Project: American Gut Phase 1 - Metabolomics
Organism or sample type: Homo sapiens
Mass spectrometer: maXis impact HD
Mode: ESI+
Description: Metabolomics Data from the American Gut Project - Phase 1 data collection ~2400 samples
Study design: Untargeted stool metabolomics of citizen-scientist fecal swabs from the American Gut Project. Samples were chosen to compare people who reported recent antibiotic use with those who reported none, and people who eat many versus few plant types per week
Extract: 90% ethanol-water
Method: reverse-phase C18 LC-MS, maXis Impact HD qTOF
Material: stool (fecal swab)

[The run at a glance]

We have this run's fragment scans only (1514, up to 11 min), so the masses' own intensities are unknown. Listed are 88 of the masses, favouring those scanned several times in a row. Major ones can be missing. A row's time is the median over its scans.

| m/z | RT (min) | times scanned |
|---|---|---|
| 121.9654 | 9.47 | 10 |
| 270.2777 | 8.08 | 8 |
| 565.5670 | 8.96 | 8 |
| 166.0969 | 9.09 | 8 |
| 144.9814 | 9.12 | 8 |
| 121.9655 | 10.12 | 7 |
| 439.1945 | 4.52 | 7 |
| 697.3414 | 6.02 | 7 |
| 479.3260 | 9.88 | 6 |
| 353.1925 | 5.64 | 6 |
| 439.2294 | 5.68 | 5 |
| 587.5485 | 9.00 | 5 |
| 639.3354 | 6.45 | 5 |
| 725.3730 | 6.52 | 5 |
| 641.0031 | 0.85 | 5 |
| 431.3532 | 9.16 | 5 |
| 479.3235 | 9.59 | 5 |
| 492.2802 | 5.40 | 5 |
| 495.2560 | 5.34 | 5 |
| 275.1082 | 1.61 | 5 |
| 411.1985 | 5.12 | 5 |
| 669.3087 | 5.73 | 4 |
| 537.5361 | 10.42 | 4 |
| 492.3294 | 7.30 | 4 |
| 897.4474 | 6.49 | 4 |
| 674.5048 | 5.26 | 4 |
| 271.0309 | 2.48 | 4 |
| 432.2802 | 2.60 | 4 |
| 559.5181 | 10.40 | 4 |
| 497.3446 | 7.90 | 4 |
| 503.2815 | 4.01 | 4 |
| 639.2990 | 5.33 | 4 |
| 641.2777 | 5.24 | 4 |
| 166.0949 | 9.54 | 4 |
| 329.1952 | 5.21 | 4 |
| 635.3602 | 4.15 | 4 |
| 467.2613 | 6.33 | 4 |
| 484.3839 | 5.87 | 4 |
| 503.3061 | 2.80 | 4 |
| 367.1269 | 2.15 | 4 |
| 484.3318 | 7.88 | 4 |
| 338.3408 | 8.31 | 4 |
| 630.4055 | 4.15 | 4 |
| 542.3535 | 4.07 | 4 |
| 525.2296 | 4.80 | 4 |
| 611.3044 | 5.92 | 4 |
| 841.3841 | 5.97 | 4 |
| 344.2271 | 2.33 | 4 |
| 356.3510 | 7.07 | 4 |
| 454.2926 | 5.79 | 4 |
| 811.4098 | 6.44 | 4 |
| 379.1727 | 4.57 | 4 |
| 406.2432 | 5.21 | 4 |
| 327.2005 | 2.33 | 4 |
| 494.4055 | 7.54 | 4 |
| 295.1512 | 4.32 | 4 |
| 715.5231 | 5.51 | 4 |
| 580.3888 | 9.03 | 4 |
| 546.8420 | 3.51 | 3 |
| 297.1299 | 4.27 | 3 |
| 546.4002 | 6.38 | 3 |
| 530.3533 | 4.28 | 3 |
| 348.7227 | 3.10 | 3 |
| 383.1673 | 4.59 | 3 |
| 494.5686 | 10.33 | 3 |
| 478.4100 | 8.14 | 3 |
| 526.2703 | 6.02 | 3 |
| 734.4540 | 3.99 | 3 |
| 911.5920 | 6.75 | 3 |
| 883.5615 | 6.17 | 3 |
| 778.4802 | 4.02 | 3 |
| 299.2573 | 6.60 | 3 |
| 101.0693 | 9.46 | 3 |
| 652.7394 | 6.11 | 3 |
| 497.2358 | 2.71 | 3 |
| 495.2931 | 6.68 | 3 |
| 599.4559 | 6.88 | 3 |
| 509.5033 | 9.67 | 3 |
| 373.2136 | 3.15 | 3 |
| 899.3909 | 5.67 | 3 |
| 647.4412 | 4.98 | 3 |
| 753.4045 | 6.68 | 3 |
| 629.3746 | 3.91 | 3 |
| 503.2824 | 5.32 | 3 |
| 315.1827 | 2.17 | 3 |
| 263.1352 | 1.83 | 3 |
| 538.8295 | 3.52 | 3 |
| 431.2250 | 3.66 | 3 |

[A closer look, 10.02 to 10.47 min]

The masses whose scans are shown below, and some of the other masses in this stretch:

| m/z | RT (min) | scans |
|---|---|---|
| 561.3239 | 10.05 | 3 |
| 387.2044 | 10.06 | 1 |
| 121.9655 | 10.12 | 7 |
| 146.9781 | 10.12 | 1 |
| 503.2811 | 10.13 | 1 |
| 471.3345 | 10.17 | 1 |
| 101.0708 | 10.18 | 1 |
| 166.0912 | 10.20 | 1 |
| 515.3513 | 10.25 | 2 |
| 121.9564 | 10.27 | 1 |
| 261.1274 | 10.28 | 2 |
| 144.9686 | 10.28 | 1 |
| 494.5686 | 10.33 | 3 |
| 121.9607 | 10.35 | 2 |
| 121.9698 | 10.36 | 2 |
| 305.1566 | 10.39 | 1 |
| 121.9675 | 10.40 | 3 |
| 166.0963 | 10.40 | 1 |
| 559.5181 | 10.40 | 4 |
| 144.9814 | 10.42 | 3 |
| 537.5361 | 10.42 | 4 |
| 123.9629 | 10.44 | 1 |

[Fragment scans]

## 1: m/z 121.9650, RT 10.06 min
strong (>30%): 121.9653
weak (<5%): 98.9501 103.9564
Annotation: Likely inorganic or metal-containing ion. This scan alone may not settle the call. (p = 0.64)

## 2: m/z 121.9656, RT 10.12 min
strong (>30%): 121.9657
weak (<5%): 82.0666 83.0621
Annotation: Likely inorganic or metal-containing ion. This scan alone may not settle the call. (p = 0.62)

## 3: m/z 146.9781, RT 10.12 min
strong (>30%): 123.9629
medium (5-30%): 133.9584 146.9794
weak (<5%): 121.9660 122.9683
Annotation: Likely inorganic or metal-containing ion. (p = 0.80)

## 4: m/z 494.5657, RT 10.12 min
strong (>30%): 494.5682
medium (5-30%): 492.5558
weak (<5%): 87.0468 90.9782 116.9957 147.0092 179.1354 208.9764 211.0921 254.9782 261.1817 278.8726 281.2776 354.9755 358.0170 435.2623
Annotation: Ion formula probably C34H72N+. This scan alone may not settle the call.

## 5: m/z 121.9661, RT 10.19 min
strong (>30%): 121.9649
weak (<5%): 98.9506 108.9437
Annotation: Likely inorganic or metal-containing ion. This scan alone may not settle the call. (p = 0.58)

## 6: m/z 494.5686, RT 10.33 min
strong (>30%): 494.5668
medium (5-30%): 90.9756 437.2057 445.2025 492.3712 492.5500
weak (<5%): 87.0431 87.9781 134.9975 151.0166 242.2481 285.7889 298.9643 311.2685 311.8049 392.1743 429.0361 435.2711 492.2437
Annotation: Ion formula probably C34H72N+. This scan alone may not settle the call.

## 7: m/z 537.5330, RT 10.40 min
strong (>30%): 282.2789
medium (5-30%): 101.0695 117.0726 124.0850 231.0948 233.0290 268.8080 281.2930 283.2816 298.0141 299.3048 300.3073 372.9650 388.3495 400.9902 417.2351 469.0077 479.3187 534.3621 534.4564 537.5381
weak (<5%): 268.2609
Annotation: Tentatively N-[2-(hexadecanoylamino)ethyl]hexadecanamide, CCCCCCCCCCCCCCCC(=O)NCCNC(=O)CCCCCCCCCCCCCCC or a related isomer (C34H68N2O2, [M+H]+). This scan alone may not settle the call. (p = 0.63).
Fragment ions:
- 281.2930 = C18H37N2+
- 282.2789 = C18H36NO+
- 299.3048 = C18H39N2O+
- 537.5381 = C34H69N2O2+ (precursor)

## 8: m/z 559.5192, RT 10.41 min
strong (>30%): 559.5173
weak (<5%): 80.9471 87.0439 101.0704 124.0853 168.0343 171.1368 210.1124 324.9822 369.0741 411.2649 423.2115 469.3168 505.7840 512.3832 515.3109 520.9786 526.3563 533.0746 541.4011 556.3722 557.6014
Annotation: Comes out with scan 7, and together they fit one molecule, C34H68N2O2, as [M+H]+ there and [M+Na]+ here. The ion is then C34H68N2NaO2+.

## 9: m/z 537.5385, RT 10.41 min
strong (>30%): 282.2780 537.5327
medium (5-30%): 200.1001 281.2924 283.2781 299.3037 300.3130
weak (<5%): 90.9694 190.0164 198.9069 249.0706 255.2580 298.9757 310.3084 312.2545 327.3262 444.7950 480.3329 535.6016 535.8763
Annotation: Tentatively N-[2-(hexadecanoylamino)ethyl]hexadecanamide, CCCCCCCCCCCCCCCC(=O)NCCNC(=O)CCCCCCCCCCCCCCC or a related isomer (C34H68N2O2, [M+H]+). (p = 0.63). Likely class: Fatty Acyls. This scan alone may not settle the call.
Fragment ions:
- 282.2780 = C18H36NO+
- 299.3037 = C18H39N2O+
- 537.5327 = C34H69N2O2+ (precursor)

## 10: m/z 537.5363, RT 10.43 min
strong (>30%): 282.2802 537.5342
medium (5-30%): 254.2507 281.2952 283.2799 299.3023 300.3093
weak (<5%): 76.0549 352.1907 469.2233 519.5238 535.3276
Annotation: Tentatively N-[2-(hexadecanoylamino)ethyl]hexadecanamide, CCCCCCCCCCCCCCCC(=O)NCCNC(=O)CCCCCCCCCCCCCCC or a related isomer (C34H68N2O2, [M+H]+). (p = 0.63). Likely class: Fatty Acyls. This scan alone may not settle the call.
Fragment ions:
- 281.2952 = C18H37N2+
- 282.2802 = C18H36NO+
- 537.5342 = C34H69N2O2+ (precursor)

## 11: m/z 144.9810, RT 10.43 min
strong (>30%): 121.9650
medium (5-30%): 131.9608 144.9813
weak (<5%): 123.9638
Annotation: Likely inorganic or metal-containing ion. (p = 0.80)

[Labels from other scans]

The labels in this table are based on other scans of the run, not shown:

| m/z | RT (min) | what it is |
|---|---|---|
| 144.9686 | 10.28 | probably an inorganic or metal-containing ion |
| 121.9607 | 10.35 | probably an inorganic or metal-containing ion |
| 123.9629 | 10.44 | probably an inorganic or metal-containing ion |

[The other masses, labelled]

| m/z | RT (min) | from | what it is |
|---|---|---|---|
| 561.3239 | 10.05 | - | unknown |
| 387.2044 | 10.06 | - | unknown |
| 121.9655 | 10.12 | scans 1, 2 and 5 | probably an inorganic or metal-containing ion |
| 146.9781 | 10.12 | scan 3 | probably an inorganic or metal-containing ion |
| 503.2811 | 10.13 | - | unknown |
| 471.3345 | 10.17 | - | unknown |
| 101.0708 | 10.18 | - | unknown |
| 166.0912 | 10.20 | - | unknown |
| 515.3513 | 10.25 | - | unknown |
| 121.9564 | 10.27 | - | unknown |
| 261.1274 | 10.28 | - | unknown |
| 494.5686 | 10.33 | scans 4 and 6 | tentatively C34H72N+ |
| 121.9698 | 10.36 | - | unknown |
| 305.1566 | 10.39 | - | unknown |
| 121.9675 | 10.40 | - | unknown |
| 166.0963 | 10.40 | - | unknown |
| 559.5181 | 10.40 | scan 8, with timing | probably [M+Na]+ of the molecule that gives 537.5361 (tentatively N-[2-(hexadecanoylamino)ethyl]hexadecanamide or an isomer), usually a lab contaminant |
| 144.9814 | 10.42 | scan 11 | probably an inorganic or metal-containing ion |
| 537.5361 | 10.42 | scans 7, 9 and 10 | tentatively N-[2-(hexadecanoylamino)ethyl]hexadecanamide or an isomer, C34H68N2O2 [M+H]+, usually a lab contaminant |

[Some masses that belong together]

- At 10.42 min, 2 masses probably come from one molecule, tentatively N-[2-(hexadecanoylamino)ethyl]hexadecanamide or an isomer (C34H68N2O2), usually a lab contaminant: 537.5361 [M+H]+ and 559.5181 [M+Na]+.